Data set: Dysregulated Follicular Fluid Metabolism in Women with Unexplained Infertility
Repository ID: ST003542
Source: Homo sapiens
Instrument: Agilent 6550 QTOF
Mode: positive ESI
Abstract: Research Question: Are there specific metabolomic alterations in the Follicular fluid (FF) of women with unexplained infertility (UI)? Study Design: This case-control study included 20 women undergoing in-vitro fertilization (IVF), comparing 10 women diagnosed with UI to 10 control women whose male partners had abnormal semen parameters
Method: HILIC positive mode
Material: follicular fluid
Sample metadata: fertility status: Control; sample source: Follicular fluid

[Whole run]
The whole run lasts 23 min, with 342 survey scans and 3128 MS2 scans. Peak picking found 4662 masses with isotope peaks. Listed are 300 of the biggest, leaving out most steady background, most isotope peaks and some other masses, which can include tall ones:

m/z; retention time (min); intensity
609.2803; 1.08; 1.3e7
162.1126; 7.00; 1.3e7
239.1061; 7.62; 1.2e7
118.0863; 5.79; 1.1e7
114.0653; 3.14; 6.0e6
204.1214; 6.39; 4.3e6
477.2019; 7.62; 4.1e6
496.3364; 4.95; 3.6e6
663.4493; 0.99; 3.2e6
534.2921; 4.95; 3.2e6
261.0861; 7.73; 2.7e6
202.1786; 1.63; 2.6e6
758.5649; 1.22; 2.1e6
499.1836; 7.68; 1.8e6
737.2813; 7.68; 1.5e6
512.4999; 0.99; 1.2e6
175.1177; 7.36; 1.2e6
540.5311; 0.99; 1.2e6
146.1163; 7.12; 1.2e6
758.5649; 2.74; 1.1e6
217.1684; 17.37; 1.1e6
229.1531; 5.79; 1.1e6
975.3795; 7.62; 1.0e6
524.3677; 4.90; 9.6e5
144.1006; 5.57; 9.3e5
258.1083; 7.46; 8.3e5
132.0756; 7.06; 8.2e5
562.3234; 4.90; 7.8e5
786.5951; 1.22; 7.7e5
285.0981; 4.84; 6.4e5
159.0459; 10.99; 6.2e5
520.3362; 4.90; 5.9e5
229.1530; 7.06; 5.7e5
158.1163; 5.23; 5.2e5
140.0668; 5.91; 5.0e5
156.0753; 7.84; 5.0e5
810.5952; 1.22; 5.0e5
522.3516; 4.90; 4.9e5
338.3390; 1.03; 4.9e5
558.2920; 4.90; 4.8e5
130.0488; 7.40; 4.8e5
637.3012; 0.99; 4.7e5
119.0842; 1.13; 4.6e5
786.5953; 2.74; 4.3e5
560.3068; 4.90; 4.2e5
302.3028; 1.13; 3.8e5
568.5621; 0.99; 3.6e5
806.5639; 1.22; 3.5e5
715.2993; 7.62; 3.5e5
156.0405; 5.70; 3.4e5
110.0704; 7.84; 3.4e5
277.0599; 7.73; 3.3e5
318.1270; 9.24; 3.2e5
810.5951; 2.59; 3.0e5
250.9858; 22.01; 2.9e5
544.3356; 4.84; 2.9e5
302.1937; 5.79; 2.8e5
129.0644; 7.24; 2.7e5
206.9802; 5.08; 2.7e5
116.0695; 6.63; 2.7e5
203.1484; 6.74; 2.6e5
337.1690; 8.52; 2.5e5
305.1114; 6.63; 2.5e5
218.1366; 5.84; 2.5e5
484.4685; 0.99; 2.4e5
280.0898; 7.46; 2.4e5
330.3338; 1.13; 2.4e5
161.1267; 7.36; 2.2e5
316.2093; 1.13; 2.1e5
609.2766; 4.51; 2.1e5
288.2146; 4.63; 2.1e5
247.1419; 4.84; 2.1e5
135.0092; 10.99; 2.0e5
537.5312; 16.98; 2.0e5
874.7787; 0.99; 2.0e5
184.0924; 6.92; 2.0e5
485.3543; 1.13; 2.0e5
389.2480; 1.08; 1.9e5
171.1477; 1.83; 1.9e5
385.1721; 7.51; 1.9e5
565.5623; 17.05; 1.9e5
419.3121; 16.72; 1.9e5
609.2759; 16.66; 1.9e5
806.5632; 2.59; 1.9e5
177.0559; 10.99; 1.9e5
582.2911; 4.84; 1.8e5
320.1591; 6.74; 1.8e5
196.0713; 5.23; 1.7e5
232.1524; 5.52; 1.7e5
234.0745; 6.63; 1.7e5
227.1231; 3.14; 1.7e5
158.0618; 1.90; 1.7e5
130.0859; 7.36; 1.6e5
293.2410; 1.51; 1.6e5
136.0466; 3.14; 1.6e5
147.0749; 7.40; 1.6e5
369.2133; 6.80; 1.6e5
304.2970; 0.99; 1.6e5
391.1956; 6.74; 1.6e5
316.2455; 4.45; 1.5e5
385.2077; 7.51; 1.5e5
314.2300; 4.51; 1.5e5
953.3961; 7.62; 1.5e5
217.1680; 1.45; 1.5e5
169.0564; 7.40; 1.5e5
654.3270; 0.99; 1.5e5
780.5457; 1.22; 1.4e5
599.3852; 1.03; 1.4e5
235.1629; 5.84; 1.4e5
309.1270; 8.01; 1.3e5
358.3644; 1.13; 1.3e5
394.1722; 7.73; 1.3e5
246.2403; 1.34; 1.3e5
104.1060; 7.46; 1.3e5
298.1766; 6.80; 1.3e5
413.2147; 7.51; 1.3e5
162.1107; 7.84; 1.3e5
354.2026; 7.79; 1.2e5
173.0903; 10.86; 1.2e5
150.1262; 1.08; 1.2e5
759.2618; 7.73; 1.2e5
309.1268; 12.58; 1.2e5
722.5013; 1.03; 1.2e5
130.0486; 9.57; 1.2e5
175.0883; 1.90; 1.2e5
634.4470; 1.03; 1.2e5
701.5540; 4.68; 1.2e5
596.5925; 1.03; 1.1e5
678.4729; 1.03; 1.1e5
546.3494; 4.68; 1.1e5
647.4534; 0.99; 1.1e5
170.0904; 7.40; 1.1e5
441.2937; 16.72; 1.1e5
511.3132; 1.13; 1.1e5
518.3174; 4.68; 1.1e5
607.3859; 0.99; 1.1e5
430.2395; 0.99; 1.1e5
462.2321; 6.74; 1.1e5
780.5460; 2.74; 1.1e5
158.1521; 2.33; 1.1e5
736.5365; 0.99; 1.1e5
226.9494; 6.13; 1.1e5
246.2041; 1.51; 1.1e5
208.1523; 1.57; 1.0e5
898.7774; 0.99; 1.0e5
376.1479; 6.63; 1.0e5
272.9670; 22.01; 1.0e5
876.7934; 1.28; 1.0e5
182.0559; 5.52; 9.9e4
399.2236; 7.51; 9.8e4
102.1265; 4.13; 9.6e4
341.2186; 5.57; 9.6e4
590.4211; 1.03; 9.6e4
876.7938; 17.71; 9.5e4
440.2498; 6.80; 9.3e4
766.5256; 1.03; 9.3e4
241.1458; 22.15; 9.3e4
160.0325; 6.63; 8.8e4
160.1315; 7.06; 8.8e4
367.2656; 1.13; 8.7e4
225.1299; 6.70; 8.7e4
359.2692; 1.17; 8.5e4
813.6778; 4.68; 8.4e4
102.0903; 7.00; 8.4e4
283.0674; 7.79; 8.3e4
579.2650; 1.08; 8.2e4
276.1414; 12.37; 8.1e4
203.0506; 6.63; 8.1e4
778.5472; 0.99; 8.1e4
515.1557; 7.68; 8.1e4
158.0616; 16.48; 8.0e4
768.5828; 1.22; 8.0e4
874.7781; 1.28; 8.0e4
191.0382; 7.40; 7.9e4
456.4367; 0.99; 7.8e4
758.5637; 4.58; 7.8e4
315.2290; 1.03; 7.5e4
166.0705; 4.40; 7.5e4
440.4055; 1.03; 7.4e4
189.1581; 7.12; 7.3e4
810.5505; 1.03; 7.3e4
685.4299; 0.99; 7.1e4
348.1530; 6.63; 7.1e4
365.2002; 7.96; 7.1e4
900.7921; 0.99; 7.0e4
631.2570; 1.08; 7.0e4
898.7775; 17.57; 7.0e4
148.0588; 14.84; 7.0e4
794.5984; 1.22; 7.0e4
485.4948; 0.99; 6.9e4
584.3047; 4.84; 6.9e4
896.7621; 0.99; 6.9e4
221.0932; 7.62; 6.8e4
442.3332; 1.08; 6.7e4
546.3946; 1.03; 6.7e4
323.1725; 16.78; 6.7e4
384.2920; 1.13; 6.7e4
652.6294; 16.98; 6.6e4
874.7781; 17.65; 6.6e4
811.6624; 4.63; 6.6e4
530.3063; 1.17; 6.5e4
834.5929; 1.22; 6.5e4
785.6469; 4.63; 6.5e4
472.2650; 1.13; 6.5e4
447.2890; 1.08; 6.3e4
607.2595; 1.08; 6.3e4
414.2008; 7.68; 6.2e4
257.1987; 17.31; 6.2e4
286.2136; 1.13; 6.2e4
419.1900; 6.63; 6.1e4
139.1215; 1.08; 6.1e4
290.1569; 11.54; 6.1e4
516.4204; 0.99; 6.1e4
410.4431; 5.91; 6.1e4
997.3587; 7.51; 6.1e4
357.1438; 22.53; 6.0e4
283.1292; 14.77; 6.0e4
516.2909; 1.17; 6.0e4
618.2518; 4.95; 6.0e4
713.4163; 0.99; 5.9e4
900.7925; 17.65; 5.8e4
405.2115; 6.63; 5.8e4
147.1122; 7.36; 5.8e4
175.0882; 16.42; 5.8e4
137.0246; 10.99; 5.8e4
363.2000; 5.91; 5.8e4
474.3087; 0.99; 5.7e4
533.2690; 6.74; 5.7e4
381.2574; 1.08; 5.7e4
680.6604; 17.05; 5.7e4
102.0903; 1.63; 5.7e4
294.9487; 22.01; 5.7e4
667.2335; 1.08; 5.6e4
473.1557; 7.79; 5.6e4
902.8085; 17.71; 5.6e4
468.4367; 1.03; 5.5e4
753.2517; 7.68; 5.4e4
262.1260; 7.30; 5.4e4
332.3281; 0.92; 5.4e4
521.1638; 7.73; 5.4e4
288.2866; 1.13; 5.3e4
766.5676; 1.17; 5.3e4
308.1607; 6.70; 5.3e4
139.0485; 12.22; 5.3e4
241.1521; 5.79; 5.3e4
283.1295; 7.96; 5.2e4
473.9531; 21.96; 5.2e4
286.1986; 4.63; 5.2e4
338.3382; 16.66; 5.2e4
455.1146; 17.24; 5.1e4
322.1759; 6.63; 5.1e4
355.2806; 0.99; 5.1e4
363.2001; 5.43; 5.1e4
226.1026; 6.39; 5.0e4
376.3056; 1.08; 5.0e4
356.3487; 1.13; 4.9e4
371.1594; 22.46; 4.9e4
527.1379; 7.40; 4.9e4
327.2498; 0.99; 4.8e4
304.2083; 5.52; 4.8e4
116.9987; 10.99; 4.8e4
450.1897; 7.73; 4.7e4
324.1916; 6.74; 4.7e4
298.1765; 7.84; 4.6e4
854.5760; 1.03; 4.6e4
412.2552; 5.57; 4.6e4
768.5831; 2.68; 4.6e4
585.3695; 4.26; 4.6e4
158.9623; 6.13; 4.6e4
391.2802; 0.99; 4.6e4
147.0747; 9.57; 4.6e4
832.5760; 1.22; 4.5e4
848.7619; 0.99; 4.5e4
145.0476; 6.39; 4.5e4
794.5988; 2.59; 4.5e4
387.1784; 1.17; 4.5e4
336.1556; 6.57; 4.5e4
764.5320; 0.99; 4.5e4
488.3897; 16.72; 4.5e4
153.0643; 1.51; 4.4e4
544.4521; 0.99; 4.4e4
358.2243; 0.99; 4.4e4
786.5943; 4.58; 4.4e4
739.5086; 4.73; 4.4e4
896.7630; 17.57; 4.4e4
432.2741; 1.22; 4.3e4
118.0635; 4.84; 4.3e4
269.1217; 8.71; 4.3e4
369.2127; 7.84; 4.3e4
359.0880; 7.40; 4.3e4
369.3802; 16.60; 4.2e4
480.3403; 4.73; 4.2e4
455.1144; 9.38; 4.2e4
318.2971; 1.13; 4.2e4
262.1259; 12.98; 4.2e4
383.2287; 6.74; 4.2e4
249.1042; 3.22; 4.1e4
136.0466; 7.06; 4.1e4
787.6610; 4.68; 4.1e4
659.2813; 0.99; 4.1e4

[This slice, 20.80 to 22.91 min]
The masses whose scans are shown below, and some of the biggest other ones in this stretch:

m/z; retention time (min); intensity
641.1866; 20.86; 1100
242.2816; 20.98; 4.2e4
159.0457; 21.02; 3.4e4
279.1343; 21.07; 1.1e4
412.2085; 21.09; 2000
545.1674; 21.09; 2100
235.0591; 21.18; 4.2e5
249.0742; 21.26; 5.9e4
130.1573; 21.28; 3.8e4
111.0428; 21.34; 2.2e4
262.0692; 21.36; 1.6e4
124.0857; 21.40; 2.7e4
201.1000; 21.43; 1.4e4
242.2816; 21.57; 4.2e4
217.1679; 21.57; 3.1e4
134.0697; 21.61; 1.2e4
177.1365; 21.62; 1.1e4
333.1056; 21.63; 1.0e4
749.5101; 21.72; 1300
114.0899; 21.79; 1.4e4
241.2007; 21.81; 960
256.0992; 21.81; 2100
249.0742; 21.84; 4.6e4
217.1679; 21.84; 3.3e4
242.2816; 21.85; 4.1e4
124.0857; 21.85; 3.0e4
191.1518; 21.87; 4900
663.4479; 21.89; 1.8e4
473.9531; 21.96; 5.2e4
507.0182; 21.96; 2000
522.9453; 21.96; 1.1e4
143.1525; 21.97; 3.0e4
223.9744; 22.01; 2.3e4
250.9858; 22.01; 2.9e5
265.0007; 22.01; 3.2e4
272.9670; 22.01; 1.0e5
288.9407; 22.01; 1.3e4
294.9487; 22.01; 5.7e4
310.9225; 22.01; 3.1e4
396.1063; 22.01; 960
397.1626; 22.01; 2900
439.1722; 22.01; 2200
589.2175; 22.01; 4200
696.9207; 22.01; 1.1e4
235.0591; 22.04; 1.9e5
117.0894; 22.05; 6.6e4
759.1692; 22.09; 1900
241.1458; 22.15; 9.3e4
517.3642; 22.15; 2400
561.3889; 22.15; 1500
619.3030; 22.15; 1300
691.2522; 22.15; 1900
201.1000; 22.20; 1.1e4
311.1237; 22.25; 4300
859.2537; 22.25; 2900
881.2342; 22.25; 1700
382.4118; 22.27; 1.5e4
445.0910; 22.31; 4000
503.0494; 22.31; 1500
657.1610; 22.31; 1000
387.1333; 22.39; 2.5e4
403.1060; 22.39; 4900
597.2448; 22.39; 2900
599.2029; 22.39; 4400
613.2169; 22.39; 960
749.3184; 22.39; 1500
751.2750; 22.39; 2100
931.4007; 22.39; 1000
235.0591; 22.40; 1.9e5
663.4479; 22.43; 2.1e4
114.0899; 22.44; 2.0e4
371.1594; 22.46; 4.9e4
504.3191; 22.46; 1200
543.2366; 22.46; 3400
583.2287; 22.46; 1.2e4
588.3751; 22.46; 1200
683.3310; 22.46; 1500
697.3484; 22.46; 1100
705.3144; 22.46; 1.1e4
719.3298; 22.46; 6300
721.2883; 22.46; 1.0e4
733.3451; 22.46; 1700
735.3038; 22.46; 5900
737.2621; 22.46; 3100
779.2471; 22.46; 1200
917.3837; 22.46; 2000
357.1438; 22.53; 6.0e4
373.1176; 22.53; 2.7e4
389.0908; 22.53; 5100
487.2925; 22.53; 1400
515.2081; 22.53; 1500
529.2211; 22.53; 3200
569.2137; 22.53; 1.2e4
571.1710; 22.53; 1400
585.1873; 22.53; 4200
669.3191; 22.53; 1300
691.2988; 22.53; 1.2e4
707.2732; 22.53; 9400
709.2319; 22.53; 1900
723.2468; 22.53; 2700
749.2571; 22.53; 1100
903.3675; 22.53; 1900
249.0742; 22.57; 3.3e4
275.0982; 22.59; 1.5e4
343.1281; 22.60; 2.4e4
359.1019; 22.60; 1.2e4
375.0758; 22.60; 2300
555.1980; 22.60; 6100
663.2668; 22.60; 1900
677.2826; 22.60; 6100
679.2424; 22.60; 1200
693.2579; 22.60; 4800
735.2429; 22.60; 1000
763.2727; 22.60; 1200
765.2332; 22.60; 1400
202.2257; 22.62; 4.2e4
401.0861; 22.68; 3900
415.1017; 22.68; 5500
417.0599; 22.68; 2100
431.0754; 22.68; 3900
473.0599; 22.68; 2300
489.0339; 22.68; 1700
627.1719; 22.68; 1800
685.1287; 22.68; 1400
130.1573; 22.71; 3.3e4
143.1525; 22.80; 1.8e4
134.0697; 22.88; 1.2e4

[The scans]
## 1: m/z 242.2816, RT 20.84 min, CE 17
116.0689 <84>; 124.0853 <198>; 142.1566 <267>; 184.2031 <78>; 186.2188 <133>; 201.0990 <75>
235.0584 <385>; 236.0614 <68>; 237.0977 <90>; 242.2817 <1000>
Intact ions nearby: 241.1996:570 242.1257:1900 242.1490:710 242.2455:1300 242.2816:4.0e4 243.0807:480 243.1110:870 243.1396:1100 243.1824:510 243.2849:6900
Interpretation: Ion formula probably C16H36N+. This spectrum alone may not be enough to confirm it.

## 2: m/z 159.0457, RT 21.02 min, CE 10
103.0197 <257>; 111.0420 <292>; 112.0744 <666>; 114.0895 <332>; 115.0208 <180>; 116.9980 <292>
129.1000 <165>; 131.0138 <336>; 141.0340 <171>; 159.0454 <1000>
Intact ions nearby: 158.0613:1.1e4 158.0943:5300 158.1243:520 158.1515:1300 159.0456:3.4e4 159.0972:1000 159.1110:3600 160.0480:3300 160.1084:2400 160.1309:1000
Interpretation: Mass differences fit H2O to 141.0340, C2H4 to 131.0138, C3H6 to 116.9980, CH4S to 111.0420. No confident formula. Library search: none.

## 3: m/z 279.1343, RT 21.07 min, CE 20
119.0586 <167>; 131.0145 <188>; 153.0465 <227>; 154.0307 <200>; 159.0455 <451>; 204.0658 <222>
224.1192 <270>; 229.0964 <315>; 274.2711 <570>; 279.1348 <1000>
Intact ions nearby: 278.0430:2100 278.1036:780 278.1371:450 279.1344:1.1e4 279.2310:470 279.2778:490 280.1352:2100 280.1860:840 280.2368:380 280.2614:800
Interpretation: Fragments with one fitting formula: 119.0586 C7H7N2+. No confident formula. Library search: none.

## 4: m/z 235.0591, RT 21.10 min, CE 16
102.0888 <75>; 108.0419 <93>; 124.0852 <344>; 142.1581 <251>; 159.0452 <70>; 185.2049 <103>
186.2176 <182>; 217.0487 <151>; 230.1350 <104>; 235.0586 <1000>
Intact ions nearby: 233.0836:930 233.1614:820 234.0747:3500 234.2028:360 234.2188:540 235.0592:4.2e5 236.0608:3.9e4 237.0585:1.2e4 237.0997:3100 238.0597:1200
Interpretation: Mass differences fit H2O to 217.0487. Fragments with one fitting formula: 124.0852 C6H10N3+. No confident formula. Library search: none.

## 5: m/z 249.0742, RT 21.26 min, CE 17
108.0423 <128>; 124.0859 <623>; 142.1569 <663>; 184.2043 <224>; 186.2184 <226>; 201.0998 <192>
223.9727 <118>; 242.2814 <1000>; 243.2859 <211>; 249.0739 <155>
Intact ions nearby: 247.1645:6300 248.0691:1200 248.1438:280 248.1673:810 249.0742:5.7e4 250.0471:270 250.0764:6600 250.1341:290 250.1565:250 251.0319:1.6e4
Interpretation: No confident formula. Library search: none.

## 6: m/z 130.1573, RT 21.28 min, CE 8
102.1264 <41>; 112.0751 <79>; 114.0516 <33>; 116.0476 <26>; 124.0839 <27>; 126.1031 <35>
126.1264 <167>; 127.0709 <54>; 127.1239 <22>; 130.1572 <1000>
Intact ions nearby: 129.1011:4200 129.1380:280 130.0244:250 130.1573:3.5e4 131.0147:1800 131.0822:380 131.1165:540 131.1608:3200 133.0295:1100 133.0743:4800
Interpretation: Mass differences fit C2H4 to 102.1264. Fragments with one fitting formula: 102.1264 C6H16N+. No confident formula. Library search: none.

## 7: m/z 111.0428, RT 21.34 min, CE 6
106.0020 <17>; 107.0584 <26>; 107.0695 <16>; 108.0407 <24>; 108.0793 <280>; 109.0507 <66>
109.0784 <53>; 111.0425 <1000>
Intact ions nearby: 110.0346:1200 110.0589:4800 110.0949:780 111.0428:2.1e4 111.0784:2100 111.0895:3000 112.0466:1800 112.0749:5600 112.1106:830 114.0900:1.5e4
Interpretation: No confident formula. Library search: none.

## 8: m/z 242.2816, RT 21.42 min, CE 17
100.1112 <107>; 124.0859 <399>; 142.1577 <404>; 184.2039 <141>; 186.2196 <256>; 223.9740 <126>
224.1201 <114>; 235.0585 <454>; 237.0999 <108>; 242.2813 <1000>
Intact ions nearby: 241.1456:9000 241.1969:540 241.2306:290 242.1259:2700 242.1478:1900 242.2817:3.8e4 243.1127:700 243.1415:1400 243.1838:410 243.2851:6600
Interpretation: Ion formula probably C16H36N+.

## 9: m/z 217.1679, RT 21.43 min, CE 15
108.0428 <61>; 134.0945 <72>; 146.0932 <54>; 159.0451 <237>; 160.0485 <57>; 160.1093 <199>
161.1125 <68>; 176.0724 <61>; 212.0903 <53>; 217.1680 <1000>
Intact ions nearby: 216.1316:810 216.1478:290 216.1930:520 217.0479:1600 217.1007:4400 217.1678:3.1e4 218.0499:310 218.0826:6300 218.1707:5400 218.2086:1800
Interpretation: Fragments with one fitting formula: 134.0945 C9H12N+. No confident formula. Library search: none.

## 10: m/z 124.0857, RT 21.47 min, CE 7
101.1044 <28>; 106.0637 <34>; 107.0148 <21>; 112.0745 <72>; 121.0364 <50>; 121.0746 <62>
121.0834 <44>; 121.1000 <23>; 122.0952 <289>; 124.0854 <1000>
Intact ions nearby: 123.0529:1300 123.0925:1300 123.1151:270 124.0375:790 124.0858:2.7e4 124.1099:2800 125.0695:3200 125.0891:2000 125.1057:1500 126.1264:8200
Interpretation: Ion formula probably C6H10N3+. This spectrum alone may not be enough to confirm it.

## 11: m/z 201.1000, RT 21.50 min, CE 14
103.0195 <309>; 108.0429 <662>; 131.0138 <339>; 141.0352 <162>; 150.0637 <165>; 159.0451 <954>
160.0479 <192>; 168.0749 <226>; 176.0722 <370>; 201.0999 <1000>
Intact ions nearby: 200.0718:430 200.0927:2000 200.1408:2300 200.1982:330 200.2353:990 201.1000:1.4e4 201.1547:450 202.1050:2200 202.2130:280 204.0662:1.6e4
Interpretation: Ion formula probably C12H13N2O+. This spectrum alone may not be enough to confirm it. Much of the strong signal is not assigned to this ion.

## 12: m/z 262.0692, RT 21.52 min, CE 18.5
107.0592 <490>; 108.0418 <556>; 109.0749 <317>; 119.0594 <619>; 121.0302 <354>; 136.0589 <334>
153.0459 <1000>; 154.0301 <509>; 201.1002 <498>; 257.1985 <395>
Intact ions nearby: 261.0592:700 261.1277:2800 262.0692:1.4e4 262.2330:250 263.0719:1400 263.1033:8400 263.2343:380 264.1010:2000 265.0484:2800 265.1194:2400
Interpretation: Fragments with one fitting formula: 119.0594 C7H7N2+, 109.0749 C6H9N2+, 107.0592 C6H7N2+. No confident formula. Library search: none.

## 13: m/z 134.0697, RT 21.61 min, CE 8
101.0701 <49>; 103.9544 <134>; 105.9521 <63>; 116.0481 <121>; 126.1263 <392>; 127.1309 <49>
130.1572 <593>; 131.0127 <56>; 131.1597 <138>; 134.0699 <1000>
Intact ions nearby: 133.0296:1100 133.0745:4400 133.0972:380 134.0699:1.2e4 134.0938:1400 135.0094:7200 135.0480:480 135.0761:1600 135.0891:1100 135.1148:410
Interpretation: Fragments with one fitting formula: 101.0701 C4H9N2O+. No confident formula. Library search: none.

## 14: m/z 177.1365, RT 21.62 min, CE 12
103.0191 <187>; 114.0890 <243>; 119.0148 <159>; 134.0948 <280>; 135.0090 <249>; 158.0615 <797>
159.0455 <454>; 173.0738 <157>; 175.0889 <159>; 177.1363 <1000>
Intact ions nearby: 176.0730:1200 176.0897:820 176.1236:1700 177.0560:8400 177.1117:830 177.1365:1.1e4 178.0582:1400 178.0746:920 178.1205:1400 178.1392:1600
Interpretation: Fragments with one fitting formula: 134.0948 C9H12N+. No confident formula. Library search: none.

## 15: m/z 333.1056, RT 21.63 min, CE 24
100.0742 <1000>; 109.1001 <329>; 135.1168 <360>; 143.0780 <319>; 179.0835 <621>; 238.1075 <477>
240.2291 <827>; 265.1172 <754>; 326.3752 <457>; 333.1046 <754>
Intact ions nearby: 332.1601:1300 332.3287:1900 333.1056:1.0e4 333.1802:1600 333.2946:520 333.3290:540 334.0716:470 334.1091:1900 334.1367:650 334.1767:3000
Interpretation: Fragments with one fitting formula: 109.1001 C8H13+. No confident formula. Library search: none.

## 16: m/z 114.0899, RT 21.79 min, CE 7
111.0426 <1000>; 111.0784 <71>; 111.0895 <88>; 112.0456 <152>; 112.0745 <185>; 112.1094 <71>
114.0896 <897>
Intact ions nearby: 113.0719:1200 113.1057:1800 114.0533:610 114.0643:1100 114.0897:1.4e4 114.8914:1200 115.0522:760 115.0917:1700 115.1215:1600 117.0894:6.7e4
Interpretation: The ion is C6H12NO+. May be an in-source fragment. Much of the strong signal is not assigned to this ion.

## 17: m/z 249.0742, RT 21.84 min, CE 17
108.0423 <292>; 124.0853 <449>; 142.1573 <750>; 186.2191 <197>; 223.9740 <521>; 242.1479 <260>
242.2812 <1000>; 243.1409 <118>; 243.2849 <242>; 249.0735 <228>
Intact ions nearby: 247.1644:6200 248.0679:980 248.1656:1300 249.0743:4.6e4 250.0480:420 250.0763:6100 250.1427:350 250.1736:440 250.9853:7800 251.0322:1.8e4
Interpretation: Fragments with one fitting formula: 124.0853 C6H10N3+. No confident formula. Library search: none.

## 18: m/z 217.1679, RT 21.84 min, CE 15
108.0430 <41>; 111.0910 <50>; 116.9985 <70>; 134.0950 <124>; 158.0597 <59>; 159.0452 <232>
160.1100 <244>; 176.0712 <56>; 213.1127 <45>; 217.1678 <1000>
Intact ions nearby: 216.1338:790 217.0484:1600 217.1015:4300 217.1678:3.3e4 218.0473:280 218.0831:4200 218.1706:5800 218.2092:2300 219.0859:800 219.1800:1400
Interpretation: Fragments with one fitting formula: 160.1100 C11H14N+, 134.0950 C9H12N+, 111.0910 C6H11N2+. No confident formula. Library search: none.

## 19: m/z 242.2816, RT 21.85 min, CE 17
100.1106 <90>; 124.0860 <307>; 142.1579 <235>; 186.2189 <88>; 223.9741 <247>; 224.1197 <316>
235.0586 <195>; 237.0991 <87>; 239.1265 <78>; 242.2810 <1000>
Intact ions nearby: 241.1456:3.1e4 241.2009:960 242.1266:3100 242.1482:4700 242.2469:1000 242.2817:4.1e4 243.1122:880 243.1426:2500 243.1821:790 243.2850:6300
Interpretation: Ion formula probably C16H36N+.

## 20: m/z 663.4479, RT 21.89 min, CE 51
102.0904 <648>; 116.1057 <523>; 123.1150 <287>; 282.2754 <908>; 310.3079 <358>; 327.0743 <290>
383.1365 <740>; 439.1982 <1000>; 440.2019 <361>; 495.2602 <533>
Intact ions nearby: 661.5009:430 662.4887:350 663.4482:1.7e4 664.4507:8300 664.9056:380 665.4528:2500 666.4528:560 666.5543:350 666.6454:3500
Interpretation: Tentatively Tris(2,4-di-tert-butylphenyl)phosphate, CC(C)(C)c1ccc(OP(=O)(Oc2ccc(C(C)(C)C)cc2C(C)(C)C)Oc2ccc(C(C)(C)C)cc2C(C)(C)C)c(C(C)(C)C)c1 or a related isomer (C42H63O4P, [M+H]+). Much of the strong signal is not assigned to this ion.

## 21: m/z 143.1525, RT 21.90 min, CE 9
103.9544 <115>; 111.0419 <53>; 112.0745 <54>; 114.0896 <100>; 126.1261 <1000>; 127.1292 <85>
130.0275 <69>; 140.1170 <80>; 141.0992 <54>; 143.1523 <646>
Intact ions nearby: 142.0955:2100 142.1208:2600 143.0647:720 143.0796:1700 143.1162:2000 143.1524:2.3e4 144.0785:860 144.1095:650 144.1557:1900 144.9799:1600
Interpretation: Mass differences fit NH3 to 126.1261. Fragments with one fitting formula: 126.1261 C8H16N+. Tentative formulas, best first: C8H19N2+, score 0.70. If right, neutral C8H18N2, [M+H]+. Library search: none.

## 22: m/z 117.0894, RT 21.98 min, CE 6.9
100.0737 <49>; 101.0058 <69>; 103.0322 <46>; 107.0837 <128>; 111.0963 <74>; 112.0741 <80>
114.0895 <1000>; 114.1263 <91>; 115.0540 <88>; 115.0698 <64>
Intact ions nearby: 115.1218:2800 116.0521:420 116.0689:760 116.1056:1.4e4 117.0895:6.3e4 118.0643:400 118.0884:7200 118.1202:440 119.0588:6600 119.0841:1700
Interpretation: No confident formula. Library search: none.

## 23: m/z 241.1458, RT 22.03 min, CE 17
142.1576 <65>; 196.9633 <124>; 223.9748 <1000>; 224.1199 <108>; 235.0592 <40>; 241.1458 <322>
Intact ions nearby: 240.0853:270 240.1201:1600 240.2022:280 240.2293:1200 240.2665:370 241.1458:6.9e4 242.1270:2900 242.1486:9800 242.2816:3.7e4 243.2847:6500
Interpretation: Mass differences fit NH3 to 224.1199. No confident formula. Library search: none.

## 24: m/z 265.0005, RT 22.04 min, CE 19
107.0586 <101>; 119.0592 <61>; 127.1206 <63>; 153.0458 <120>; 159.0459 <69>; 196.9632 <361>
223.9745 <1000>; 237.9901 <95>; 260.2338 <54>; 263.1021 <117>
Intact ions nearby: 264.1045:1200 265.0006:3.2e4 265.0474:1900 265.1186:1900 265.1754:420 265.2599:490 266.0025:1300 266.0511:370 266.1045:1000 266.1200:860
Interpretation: No confident formula. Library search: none.

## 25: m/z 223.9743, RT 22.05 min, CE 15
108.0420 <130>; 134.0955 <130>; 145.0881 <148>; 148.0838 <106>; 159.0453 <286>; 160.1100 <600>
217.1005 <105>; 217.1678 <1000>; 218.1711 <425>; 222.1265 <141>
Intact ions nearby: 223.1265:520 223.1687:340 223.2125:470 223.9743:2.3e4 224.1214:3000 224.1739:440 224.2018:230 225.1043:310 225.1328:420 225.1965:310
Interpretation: No confident formula. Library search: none.

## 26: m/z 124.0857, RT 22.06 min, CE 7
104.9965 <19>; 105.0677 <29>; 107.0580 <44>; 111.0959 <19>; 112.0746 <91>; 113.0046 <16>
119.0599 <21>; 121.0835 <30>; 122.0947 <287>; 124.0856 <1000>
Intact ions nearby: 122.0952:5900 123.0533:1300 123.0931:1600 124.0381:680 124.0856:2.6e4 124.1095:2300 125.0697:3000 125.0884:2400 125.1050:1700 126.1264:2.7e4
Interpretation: Ion formula probably C6H10N3+. Another ion of the same compound would help confirm this.

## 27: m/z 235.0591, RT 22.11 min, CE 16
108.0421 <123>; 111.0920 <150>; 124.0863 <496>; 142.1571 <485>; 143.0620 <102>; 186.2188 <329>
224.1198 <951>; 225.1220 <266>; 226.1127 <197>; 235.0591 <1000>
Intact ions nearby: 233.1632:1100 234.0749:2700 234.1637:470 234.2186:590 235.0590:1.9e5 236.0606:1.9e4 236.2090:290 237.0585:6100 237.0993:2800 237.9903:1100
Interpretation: No confident formula. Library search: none.

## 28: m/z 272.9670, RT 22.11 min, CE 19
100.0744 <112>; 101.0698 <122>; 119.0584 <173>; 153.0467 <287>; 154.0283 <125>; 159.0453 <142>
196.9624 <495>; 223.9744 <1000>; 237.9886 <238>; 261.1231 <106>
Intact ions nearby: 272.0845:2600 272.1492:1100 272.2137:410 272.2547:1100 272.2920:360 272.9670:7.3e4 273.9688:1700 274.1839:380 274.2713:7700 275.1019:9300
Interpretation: No confident formula. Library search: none.

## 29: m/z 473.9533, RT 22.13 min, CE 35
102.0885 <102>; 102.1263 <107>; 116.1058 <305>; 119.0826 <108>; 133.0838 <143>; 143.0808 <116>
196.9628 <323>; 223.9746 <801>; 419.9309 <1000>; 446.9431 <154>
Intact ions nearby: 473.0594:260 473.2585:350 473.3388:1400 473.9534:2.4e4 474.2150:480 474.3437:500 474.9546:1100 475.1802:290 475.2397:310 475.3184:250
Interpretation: Reads as inorganic or metal-containing ion. A better scan would help confirm this. Confidence 0.78.

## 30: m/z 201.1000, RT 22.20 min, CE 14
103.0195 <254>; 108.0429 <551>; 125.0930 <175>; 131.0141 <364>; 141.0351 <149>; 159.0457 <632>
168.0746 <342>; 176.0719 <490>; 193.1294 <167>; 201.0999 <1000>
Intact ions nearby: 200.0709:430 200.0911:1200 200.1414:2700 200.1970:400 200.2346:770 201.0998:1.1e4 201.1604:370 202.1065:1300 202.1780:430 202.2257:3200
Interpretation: Ion formula probably C12H13N2O+. This spectrum alone may not be enough to confirm it. Much of the strong signal is not assigned to this ion.

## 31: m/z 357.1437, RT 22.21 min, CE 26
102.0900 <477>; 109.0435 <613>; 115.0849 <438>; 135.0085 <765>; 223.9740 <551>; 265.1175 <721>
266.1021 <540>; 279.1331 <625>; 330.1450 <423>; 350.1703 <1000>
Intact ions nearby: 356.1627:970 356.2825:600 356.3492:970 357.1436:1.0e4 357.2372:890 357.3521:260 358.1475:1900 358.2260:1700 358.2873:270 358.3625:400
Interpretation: Fragments with one fitting formula: 115.0849 C5H11N2O+. No confident formula. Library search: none.

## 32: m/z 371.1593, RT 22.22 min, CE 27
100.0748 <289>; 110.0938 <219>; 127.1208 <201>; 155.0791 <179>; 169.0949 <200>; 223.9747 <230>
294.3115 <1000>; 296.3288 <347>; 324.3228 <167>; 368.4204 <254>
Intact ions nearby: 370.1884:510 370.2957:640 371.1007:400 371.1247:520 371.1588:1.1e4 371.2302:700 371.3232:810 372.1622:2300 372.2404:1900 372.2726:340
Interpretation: No confident formula. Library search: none.

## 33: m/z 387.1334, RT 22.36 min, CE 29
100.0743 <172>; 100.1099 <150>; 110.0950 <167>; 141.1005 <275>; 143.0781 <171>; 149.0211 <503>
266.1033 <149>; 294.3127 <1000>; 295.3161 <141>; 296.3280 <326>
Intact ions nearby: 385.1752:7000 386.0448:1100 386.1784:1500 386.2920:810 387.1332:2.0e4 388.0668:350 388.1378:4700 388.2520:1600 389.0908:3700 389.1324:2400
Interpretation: Fragments with one fitting formula: 110.0950 C7H12N+. No confident formula. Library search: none.

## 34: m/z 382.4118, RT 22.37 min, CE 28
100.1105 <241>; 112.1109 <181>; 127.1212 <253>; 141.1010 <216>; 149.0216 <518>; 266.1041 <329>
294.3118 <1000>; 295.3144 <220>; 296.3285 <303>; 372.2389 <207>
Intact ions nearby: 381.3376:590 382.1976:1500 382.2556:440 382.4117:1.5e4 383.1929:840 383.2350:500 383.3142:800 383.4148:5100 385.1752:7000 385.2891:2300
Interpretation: Fragments with one fitting formula: 127.1212 C7H15N2+, 112.1109 C7H14N+, 100.1105 C6H14N+. No confident formula. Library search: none.

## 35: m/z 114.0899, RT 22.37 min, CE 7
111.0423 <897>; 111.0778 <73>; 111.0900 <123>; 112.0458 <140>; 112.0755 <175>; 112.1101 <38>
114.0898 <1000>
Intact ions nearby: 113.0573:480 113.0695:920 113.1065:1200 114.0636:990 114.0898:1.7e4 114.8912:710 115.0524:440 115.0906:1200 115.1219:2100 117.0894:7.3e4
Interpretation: The ion is C6H12NO+. May be an in-source fragment.

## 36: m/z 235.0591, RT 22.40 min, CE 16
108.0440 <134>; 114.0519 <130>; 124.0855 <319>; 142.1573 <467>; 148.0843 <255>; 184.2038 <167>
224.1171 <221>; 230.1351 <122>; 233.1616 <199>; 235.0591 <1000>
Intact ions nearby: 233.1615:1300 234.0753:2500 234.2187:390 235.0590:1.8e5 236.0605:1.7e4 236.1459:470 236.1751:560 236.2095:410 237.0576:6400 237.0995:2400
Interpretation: Fragments with one fitting formula: 124.0855 C6H10N3+. No confident formula. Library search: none.

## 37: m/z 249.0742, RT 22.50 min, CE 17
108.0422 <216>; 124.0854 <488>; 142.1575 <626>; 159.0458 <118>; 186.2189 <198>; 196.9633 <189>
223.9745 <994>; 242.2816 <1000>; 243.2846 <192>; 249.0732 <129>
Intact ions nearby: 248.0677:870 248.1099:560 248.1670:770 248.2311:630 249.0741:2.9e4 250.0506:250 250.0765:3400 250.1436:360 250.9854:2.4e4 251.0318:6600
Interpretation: Fragments with one fitting formula: 124.0854 C6H10N3+. No confident formula. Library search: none.

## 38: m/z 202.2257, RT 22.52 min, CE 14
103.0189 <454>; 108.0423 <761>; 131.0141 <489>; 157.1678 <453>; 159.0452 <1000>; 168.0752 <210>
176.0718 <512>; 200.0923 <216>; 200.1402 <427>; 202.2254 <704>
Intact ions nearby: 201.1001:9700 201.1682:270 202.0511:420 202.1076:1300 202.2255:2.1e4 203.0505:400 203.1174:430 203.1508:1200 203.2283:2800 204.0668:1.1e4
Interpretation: Mass differences fit C2H7N to 157.1678. Fragments with one fitting formula: 157.1678 C9H21N2+. No confident formula. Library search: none.

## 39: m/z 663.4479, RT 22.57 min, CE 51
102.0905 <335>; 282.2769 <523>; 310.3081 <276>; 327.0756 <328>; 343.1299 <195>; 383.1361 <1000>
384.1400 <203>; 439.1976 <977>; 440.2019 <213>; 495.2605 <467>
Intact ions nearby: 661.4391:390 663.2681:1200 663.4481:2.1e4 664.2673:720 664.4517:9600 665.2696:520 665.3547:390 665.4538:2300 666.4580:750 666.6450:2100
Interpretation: Tentatively Tris(2,4-di-tert-butylphenyl)phosphate, CC(C)(C)c1ccc(OP(=O)(Oc2ccc(C(C)(C)C)cc2C(C)(C)C)Oc2ccc(C(C)(C)C)cc2C(C)(C)C)c(C(C)(C)C)c1 or a related isomer (C42H63O4P, [M+H]+). Confidence 0.69.
Candidates for C42H63O4P [M+H]+, with the chance of each: Tris(2,4-di-tert-butylphenyl)phosphate, CC(C)(C)c1ccc(OP(=O)(Oc2ccc(C(C)(C)C)cc2C(C)(C)C)Oc2ccc(C(C)(C)C)cc2C(C)(C)C)c(C(C)(C)C)c1 0.39; none of these 0.61
Peak assignments: m/z 495.2605 C30H40O4P+; m/z 439.1976 C26H32O4P+; m/z 383.1361 C22H24O4P+; m/z 327.0756 C18H16O4P+

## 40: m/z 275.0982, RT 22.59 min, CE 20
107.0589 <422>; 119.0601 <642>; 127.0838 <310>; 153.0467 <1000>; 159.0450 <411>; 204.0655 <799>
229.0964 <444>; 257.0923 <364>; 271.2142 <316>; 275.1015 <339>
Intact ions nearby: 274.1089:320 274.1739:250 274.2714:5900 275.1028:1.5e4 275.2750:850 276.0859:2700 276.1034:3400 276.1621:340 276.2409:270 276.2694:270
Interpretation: Fragments with one fitting formula: 107.0589 C6H7N2+. No confident formula. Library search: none.

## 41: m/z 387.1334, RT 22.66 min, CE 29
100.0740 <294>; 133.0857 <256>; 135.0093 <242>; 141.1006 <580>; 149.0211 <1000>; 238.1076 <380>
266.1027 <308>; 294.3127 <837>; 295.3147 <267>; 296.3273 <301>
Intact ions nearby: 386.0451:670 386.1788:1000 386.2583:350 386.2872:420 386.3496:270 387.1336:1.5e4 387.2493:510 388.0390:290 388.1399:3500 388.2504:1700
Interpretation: Fragments with one fitting formula: 133.0857 C6H13O3+. No confident formula. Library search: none.

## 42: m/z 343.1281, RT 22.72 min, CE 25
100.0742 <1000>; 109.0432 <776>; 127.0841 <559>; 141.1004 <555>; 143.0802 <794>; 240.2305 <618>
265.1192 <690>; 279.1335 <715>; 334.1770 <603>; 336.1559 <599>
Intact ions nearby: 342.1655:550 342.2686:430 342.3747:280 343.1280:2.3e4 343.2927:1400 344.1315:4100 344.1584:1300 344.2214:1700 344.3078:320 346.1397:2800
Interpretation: Fragments with one fitting formula: 143.0802 C6H11N2O2+. No confident formula. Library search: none.

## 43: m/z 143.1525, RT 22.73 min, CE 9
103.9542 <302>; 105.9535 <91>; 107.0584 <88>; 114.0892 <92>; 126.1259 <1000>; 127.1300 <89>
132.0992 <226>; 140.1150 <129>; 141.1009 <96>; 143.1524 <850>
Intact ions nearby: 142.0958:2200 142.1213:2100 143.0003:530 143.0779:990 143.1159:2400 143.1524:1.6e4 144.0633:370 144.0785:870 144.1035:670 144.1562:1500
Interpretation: Mass differences fit NH3 to 126.1259. Fragments with one fitting formula: 126.1259 C8H16N+. No confident formula. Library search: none.

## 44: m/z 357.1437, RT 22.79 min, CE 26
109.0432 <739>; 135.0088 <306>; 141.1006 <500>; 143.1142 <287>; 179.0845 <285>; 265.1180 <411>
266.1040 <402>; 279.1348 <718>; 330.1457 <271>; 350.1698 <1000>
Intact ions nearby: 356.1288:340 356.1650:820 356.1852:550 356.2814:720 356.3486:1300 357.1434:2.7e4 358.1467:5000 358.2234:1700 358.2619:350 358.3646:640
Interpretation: Ion formula probably C24H21O3+. May be an in-source fragment. Much of the strong signal is not assigned to this ion.

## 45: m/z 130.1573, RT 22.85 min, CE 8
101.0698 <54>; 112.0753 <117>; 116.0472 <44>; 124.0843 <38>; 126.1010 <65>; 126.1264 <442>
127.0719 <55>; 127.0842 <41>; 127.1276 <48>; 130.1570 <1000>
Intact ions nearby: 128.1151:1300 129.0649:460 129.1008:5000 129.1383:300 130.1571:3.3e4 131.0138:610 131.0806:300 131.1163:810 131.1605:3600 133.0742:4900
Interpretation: No confident formula. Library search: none.

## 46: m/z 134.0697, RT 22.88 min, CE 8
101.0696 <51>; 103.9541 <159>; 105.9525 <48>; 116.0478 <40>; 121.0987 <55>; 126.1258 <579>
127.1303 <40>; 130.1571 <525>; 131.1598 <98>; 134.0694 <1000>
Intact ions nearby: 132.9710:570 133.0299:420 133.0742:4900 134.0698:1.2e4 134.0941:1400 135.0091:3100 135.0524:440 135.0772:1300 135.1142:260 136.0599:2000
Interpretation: No confident formula. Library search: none.

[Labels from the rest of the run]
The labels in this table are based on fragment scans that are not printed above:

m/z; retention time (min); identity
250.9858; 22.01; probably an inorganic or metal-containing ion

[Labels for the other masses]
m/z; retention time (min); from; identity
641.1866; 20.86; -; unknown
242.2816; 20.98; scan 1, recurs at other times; tentatively C16H36N+ (perhaps background, or a peak's tail)
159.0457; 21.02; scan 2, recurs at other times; unknown (perhaps background, or a peak's tail)
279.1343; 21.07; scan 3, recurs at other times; unknown (perhaps background, or a peak's tail)
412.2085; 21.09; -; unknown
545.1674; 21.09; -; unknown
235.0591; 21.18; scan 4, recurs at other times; unknown (perhaps background, or a peak's tail)
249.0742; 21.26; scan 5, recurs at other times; unknown (perhaps background, or a peak's tail)
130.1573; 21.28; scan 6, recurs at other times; unknown (perhaps background, or a peak's tail)
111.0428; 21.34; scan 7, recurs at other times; unknown (perhaps background, or a peak's tail)
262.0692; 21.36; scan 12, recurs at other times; unknown (perhaps background, or a peak's tail)
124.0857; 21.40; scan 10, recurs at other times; tentatively C6H10N3+ (perhaps background, or a peak's tail)
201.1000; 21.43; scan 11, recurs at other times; tentatively C12H13N2O+ (the spectrum may be mixed) (perhaps background, or a peak's tail)
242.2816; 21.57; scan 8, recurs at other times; tentatively C16H36N+ (perhaps background, or a peak's tail)
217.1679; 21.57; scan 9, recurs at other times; unknown (perhaps background, or a peak's tail)
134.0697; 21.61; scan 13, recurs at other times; unknown (perhaps background, or a peak's tail)
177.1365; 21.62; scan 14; unknown
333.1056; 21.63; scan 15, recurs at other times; unknown (perhaps background, or a peak's tail)
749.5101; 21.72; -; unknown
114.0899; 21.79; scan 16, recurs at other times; probably C6H12NO+ (the spectrum may be mixed) (perhaps background, or a peak's tail)
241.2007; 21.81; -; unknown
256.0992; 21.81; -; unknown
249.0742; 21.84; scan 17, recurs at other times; unknown (perhaps background, or a peak's tail)
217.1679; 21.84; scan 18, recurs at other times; unknown (perhaps background, or a peak's tail)
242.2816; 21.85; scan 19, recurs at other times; tentatively C16H36N+ (perhaps background, or a peak's tail)
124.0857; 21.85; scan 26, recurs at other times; tentatively C6H10N3+ (perhaps background, or a peak's tail)
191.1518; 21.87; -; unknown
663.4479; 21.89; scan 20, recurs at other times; tentatively Tris(2,4-di-tert-butylphenyl)phosphate or an isomer, C42H63O4P [M+H]+ (the spectrum may be mixed), usually a lab contaminant (perhaps background, or a peak's tail)
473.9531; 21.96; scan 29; probably an inorganic or metal-containing ion
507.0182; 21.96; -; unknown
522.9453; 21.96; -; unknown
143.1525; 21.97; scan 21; unknown
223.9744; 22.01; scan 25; unknown
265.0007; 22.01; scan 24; unknown
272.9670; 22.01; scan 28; unknown
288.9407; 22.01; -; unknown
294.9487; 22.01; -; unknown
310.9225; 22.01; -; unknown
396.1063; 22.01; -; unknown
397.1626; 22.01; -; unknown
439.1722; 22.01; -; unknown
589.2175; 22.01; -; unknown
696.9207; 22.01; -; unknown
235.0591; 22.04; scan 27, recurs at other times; unknown (perhaps background, or a peak's tail)
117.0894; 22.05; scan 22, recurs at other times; unknown (perhaps background, or a peak's tail)
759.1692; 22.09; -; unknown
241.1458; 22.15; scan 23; unknown
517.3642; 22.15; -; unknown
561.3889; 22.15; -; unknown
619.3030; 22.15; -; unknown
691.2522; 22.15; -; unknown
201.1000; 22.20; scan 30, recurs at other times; tentatively C12H13N2O+ (the spectrum may be mixed) (perhaps background, or a peak's tail)
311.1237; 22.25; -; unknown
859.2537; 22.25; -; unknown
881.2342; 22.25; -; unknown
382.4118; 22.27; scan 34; unknown
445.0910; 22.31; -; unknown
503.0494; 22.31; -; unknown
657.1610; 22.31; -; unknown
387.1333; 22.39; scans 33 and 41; unknown
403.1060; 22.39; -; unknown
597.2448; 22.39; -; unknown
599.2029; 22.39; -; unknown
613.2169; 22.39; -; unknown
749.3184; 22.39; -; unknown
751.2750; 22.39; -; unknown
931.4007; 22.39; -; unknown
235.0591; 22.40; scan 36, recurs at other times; unknown (perhaps background, or a peak's tail)
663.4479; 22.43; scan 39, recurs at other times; tentatively Tris(2,4-di-tert-butylphenyl)phosphate or an isomer, C42H63O4P [M+H]+, usually a lab contaminant (perhaps background, or a peak's tail)
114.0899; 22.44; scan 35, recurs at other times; probably C6H12NO+ (perhaps background, or a peak's tail)
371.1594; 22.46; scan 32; unknown
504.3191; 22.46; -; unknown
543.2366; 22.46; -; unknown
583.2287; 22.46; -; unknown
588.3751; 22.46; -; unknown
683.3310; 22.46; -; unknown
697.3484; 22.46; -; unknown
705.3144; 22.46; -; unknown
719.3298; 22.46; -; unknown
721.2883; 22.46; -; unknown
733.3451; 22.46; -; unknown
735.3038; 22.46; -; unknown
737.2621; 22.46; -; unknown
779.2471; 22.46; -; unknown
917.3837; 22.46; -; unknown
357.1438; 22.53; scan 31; unknown
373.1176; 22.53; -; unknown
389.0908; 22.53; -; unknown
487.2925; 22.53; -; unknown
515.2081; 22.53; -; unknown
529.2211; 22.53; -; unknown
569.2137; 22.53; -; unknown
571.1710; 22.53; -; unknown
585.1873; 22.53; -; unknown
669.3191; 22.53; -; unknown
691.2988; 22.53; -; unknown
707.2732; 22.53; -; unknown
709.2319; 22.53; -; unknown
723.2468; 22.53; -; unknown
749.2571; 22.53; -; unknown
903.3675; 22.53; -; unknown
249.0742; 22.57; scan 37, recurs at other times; unknown (perhaps background, or a peak's tail)
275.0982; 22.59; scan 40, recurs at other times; unknown (perhaps background, or a peak's tail)
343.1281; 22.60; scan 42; unknown
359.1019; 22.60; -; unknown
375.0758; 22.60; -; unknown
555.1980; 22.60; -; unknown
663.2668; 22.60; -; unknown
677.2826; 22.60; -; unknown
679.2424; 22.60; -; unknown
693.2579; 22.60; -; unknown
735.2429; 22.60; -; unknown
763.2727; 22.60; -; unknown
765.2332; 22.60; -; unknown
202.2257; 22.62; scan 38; unknown
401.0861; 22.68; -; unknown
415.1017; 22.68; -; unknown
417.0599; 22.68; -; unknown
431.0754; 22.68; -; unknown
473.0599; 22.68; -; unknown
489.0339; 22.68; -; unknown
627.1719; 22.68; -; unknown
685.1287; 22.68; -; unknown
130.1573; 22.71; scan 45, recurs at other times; unknown (perhaps background, or a peak's tail)
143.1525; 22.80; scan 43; unknown
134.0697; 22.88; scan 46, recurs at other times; unknown (perhaps background, or a peak's tail)